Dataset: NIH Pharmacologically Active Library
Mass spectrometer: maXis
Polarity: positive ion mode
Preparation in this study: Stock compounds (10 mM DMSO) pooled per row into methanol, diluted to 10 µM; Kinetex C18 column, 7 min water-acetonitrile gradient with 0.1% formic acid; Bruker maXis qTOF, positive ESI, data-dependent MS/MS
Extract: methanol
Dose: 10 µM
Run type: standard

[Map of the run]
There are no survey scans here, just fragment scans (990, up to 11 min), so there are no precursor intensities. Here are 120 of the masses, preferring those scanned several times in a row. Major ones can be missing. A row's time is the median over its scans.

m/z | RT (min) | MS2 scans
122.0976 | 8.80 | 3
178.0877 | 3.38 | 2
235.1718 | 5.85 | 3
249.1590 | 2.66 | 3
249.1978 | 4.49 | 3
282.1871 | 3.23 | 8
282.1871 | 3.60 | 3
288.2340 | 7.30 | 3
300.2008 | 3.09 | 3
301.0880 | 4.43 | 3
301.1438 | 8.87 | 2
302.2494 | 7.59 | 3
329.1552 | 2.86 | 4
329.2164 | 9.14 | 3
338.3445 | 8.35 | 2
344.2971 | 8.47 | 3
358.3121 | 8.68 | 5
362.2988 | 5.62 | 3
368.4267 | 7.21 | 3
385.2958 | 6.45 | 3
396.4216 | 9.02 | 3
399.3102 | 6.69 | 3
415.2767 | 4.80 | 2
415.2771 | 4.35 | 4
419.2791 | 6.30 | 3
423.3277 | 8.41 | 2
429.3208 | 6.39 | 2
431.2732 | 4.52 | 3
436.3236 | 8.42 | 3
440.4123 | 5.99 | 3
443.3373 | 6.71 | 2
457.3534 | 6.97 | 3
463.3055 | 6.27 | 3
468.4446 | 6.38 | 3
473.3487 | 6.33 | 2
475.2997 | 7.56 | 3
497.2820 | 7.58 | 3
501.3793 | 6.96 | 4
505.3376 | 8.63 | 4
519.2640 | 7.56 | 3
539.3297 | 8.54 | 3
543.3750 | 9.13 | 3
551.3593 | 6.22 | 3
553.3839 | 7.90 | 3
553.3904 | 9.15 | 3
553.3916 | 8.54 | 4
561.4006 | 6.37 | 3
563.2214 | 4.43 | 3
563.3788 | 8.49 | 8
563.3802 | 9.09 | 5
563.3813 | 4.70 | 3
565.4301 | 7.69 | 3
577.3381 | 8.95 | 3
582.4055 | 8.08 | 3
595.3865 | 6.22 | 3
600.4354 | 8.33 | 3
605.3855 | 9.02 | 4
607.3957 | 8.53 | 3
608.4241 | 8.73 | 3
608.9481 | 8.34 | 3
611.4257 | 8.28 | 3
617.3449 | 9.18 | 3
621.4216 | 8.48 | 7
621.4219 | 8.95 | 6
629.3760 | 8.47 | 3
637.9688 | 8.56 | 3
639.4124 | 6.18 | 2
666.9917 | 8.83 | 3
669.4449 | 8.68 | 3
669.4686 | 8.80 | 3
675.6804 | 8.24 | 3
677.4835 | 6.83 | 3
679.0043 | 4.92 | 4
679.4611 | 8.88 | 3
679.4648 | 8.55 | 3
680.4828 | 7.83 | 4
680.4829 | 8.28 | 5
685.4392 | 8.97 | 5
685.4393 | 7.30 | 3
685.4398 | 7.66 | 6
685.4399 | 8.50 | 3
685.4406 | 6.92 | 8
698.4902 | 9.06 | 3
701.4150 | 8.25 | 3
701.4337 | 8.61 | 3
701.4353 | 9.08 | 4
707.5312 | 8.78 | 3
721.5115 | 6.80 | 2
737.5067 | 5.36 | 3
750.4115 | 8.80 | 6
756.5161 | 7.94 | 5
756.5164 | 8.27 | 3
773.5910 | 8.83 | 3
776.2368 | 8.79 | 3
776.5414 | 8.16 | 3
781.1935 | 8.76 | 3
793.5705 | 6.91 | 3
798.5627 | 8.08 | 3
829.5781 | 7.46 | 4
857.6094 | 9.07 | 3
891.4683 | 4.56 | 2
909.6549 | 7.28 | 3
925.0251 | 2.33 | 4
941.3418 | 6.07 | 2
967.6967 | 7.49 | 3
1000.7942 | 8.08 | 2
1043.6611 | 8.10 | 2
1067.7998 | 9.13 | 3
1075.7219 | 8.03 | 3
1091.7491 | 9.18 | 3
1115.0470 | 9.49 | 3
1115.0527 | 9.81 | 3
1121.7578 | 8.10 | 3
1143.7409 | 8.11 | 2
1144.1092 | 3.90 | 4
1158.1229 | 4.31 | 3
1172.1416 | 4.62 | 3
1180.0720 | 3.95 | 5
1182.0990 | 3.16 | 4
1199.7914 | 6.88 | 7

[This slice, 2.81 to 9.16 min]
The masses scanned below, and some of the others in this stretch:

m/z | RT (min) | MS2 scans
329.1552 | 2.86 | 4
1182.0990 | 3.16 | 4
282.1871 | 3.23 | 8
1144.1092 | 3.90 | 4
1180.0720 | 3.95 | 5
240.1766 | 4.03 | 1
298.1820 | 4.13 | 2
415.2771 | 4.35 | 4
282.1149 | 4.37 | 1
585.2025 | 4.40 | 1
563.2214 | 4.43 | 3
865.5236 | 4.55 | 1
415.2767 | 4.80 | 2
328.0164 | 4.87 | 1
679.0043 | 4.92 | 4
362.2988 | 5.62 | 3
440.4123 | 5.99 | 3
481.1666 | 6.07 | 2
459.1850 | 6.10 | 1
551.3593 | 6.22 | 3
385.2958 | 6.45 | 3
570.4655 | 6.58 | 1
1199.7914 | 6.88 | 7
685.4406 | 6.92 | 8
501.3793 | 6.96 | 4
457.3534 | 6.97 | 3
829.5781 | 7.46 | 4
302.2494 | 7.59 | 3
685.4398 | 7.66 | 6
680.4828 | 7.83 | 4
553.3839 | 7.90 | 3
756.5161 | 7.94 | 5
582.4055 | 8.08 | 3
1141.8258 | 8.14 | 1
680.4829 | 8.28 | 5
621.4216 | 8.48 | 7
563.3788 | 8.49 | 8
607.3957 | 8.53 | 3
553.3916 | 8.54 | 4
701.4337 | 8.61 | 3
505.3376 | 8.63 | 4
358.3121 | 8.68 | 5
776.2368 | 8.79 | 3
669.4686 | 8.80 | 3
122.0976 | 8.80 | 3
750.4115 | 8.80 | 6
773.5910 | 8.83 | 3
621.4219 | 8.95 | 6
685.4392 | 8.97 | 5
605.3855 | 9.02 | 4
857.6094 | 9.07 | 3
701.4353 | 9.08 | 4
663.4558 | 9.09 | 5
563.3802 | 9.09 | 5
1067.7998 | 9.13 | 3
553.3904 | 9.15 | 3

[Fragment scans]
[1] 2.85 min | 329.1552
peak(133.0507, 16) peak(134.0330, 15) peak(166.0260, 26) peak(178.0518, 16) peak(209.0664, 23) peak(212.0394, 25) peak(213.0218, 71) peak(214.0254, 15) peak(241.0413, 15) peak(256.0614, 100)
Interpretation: [M+H]+ of C15H24N2O4S, probably tiapride, CCN(CC)CCNC(=O)c1cc(S(C)(=O)=O)ccc1OC. Class: Benzene and substituted derivatives.
Chance of each structure for C15H24N2O4S [M+H]+:
- tiapride, CCN(CC)CCNC(=O)c1cc(S(C)(=O)=O)ccc1OC (79%)
- CCN(CC)CCNC(=O)c1ccc(S(C)(=O)=O)cc1OC (11%)
- none of these (10%)

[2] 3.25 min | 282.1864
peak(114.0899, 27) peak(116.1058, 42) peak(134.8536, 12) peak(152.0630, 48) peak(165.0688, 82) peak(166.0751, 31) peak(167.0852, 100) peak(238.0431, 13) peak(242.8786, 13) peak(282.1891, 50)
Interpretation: [M+H]+ of C19H23NO; best candidate, uncertain: Diphenylpyraline, CN1CCC(OC(c2ccccc2)c2ccccc2)CC1. This scan alone may not settle the call.
Chance of each structure for C19H23NO [M+H]+:
- Diphenylpyraline, CN1CCC(OC(c2ccccc2)c2ccccc2)CC1 (54%)
- 1-(2-benzhydryloxyethyl)pyrrolidine, c1ccc(C(OCCN2CCCC2)c2ccccc2)cc1 (3%)
- none of these (43%)

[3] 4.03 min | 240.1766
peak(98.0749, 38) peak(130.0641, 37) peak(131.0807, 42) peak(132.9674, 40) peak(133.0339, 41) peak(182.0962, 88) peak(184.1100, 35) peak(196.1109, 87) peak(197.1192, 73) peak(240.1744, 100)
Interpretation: Ion formula probably C17H22N+. Much of the strong signal is not assigned to this ion.

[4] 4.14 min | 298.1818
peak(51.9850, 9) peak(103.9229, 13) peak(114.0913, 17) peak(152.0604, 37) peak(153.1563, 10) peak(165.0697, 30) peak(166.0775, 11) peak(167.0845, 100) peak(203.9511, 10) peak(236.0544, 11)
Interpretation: C19H24NO2+; most likely C19H23NO2 as [M+H]+. No structure assigned.

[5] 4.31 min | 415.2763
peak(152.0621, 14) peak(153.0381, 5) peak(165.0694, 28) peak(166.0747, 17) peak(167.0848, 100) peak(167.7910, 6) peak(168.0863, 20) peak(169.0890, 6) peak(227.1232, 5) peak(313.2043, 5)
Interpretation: [M+H]+ of C28H34N2O; best candidate, uncertain: 1-[2-(benzhydryloxy)ethyl]-4-(3-phenylpropyl)piperazine, c1ccc(CCCN2CCN(CCOC(c3ccccc3)c3ccccc3)CC2)cc1.
Chance of each structure for C28H34N2O [M+H]+:
- 1-[2-(benzhydryloxy)ethyl]-4-(3-phenylpropyl)piperazine, c1ccc(CCCN2CCN(CCOC(c3ccccc3)c3ccccc3)CC2)cc1 (58%)
- none of these (42%)

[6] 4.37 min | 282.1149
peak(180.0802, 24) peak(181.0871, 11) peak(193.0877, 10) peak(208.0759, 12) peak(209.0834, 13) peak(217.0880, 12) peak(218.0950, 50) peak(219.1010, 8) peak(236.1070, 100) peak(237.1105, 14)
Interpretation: Peaks explained: 236.1070 C16H14NO+, 218.0950 C16H12N+, 208.0759 C14H10NO+, 180.0802 C13H10N+. [M+H]+ of C17H15NO3: indoprofen, CC(C(=O)O)c1ccc(N2Cc3ccccc3C2=O)cc1, or an isomer much like it.
Chance of each structure for C17H15NO3 [M+H]+:
- indoprofen, CC(C(=O)O)c1ccc(N2Cc3ccccc3C2=O)cc1 (42%)
- CC(C(=O)O)C1=C2CC=CC=C2NC(=O)c2ccccc21 (4%)
- none of these (54%)

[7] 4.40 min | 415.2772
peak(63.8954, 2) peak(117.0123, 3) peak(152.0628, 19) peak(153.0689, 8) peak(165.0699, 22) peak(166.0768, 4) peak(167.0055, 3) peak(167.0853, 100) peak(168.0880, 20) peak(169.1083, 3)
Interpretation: Peaks explained: 167.0853 C13H11+, 165.0699 C13H9+. C28H34N2O, seen as [M+H]+; assigned to 1-[2-(benzhydryloxy)ethyl]-4-(3-phenylpropyl)piperazine, c1ccc(CCCN2CCN(CCOC(c3ccccc3)c3ccccc3)CC2)cc1. Class: Benzene and substituted derivatives.
Chance of each structure for C28H34N2O [M+H]+:
- 1-[2-(benzhydryloxy)ethyl]-4-(3-phenylpropyl)piperazine, c1ccc(CCCN2CCN(CCOC(c3ccccc3)c3ccccc3)CC2)cc1 (97%)
- none of these (3%)

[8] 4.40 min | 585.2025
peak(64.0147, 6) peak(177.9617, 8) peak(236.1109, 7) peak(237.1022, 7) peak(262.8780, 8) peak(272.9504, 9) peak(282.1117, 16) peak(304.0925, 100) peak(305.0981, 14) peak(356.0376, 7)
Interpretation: Elutes with scan 6, and together they fit one molecule, C17H15NO3, as [M+H]+ there and [2M+Na]+ here. [2M+Na]+ of C17H15NO3: indoprofen, CC(C(=O)O)c1ccc(N2Cc3ccccc3C2=O)cc1, or an isomer much like it. Another ion of the same compound would help confirm this.

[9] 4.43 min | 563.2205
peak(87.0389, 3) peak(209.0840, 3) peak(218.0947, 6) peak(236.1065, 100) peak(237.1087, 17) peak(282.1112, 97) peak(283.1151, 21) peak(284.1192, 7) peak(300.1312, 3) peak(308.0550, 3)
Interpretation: Appears at about the same time as scan 6, and the two masses fit one molecule, C17H15NO3, as [M+H]+ there and [2M+H]+ here. [2M+H]+ of C17H15NO3; probably indoprofen, CC(C(=O)O)c1ccc(N2Cc3ccccc3C2=O)cc1 or a near isomer. Another ion of the same compound would help confirm this.

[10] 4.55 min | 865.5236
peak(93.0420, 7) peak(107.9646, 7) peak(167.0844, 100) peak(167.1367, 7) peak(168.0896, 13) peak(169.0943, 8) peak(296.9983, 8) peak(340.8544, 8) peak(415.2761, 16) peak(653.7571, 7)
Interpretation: Ion formula probably C56H67F2N4O2+. Another ion of the same compound would help confirm this.

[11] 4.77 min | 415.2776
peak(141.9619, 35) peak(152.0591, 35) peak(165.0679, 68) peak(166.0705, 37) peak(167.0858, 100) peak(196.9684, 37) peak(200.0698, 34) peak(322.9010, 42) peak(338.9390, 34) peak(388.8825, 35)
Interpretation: Ion formula probably C28H35N2O+. This scan alone may not settle the call. Much of the strong signal is not assigned to this ion.

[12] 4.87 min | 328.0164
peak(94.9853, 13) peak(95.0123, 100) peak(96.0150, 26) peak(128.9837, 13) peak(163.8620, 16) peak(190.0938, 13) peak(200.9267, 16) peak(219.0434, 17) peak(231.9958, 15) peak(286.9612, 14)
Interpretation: [M+H]+ of C14H11Cl2NO4, probably Diloxanide furoate, CN(C(=O)C(Cl)Cl)c1ccc(OC(=O)c2ccco2)cc1. Much of the strong signal is not assigned to this ion.

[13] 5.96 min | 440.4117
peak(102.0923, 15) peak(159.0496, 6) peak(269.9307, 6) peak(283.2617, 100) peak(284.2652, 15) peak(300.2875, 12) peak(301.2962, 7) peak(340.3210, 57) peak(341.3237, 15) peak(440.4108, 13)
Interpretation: C27H54NO3+; most likely C27H53NO3 as [M+H]+. No structure assigned.
Chance of each structure for C27H53NO3 [M+H]+:
- CCCCCCCCCCCCCCCC(=O)OCCN1C(C)(C)CC(O)CC1(C)C (in silico) (21%)
- none of these (79%)

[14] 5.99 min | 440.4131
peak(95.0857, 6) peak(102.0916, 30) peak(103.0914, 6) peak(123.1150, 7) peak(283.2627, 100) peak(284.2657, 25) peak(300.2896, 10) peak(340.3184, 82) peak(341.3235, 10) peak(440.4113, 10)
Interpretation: C27H54NO3+; most likely C27H53NO3 as [M+H]+. No structure assigned.
Chance of each structure for C27H53NO3 [M+H]+:
- CCCCCCCCCCCCCCCC(=O)OCCN1C(C)(C)CC(O)CC1(C)C (in silico) (21%)
- none of these (79%)

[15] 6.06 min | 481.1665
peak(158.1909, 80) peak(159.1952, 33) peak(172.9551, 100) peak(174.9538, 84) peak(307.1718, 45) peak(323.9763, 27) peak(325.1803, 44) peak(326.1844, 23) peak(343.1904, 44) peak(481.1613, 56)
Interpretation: [M+Na]+ of C22H32Cl2N2O4, probably Lorglumide, CCCCCN(CCCCC)C(=O)C(CCC(=O)O)NC(=O)c1ccc(Cl)c(Cl)c1. Another ion of the same compound would help confirm this.

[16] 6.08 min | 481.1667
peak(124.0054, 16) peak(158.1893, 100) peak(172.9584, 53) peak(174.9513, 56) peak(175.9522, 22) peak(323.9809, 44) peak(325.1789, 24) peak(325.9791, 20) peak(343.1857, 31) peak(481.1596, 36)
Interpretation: C22H32Cl2N2O4, seen as [M+Na]+; assigned to Lorglumide, CCCCCN(CCCCC)C(=O)C(CCC(=O)O)NC(=O)c1ccc(Cl)c(Cl)c1. Another ion of the same compound would help confirm this.

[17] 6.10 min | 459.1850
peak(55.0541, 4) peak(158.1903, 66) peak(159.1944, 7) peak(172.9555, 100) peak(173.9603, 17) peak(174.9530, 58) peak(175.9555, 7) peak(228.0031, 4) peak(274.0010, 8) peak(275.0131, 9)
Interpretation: Elutes with scan 15, and the two masses fit one molecule, C22H32Cl2N2O4, as [M+Na]+ there and [M+H]+ here. Fragments: 174.9530 C4ClN2O4+, 172.9555 C7H3Cl2O+, 158.1903 C10H24N+. C22H32Cl2N2O4, seen as [M+H]+; assigned to Lorglumide, CCCCCN(CCCCC)C(=O)C(CCC(=O)O)NC(=O)c1ccc(Cl)c(Cl)c1.
Chance of each structure for C22H32Cl2N2O4 [M+H]+:
- Lorglumide, CCCCCN(CCCCC)C(=O)C(CCC(=O)O)NC(=O)c1ccc(Cl)c(Cl)c1 (98%)
- none of these (2%)

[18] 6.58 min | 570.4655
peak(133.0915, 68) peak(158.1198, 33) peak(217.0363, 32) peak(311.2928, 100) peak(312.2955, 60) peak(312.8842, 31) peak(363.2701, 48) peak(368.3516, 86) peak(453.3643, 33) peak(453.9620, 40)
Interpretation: Ion formula probably C33H62NO6+. The selected precursor is its M+2 isotope peak.

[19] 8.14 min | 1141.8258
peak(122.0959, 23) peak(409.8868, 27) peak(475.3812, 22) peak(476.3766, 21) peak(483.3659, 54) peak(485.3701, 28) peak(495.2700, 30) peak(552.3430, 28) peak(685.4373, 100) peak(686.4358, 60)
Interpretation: Ion formula probably C64H117O16+. Another ion of the same compound would help confirm this.

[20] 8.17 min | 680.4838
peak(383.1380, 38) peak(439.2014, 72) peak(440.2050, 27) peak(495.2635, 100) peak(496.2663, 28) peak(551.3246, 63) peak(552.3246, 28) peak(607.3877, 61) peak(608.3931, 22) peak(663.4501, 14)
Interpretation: Peaks explained: 551.3246 C34H48O4P+, 495.2635 C30H40O4P+, 439.2014 C26H32O4P+. Composition C42H67NO4P+; not identified further.

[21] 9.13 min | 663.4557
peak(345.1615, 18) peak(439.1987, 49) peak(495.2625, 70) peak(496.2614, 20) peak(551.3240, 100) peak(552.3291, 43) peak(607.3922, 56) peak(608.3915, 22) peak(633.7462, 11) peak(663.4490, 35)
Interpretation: Composition C42H64O4P+; not identified further.
Chance of each structure for C42H63O4P [M+H]+:
- Tris(2,4-di-tert-butylphenyl)phosphate, CC(C)(C)c1ccc(OP(=O)(Oc2ccc(C(C)(C)C)cc2C(C)(C)C)Oc2ccc(C(C)(C)C)cc2C(C)(C)C)c(C(C)(C)C)c1 (42%)
- tris(2,6-ditert-butylphenyl) phosphate, CC(C)(C)c1cccc(C(C)(C)C)c1OP(=O)(Oc1c(C(C)(C)C)cccc1C(C)(C)C)Oc1c(C(C)(C)C)cccc1C(C)(C)C (7%)
- tris(2,5-ditert-butylphenyl) phosphate, CC(C)(C)c1ccc(C(C)(C)C)c(OP(=O)(Oc2cc(C(C)(C)C)ccc2C(C)(C)C)Oc2cc(C(C)(C)C)ccc2C(C)(C)C)c1 (3%)
- none of these (48%)

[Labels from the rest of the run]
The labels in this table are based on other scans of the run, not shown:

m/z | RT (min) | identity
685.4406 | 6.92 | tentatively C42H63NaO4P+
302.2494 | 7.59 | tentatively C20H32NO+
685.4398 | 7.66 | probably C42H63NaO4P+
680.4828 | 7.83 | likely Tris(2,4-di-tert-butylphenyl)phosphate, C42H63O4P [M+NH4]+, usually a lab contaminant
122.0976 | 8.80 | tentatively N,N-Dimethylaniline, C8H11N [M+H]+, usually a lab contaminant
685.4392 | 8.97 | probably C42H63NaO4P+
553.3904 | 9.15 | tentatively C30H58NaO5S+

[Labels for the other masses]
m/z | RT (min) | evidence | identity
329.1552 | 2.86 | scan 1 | likely tiapride, C15H24N2O4S [M+H]+
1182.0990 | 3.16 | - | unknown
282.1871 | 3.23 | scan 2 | tentatively Diphenylpyraline, C19H23NO [M+H]+
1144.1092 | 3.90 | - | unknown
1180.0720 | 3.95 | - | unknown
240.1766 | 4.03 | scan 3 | tentatively C17H22N+ (the spectrum may be mixed)
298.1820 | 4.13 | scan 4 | probably C19H23NO2 [M+H]+
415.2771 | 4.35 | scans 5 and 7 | 1-[2-(benzhydryloxy)ethyl]-4-(3-phenylpropyl)piperazine, C28H34N2O [M+H]+
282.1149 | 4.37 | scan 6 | indoprofen or an isomer, C17H15NO3 [M+H]+
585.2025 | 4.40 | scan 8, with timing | probably [2M+Na]+ of the molecule that gives 282.1149 (indoprofen or an isomer)
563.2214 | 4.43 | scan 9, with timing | probably [2M+H]+ of the molecule that gives 282.1149 (indoprofen or an isomer)
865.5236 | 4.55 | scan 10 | tentatively C56H67F2N4O2+
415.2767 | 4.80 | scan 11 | tentatively C28H35N2O+ (the spectrum may be mixed)
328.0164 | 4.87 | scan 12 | likely Diloxanide furoate, C14H11Cl2NO4 [M+H]+ (the spectrum may be mixed)
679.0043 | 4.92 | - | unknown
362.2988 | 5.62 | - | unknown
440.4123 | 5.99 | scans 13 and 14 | probably C27H53NO3 [M+H]+
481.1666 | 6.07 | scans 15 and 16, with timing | probably [M+Na]+ of the molecule that gives 459.1850 (Lorglumide)
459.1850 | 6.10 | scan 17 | Lorglumide, C22H32Cl2N2O4 [M+H]+
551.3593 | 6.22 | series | probably an ethoxylated polymer, in a series 44.026 Da apart in neutral mass
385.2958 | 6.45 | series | probably an ethoxylated polymer, in a series 44.026 Da apart in neutral mass
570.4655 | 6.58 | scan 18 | perhaps an isotope peak of C33H62NO6+
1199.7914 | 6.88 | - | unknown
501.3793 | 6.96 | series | probably an ethoxylated polymer, in a series 44.026 Da apart in neutral mass
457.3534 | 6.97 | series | probably an ethoxylated polymer, in a series 44.026 Da apart in neutral mass
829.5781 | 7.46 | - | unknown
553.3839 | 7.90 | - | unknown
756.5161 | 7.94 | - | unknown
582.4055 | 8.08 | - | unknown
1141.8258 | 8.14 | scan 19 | tentatively C64H117O16+
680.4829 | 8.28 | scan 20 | C42H67NO4P+
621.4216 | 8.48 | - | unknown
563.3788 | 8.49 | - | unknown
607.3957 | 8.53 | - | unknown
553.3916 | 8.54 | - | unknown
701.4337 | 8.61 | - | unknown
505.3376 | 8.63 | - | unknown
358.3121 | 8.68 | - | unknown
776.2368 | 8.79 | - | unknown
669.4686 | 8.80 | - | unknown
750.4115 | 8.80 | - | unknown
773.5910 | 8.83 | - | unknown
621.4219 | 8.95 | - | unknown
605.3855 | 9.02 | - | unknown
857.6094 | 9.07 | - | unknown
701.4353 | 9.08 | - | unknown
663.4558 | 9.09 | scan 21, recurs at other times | C42H64O4P+ (perhaps background, or a peak's tail)
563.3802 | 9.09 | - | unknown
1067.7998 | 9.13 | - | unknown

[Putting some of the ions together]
- At 4.37 min, 3 masses probably come from one molecule, indoprofen or an isomer (C17H15NO3): 282.1149 [M+H]+, 563.2214 [2M+H]+ and 585.2025 [2M+Na]+.
- At 6.10 min, 2 masses probably come from one molecule, Lorglumide (C22H32Cl2N2O4): 459.1850 [M+H]+ and 481.1666 [M+Na]+.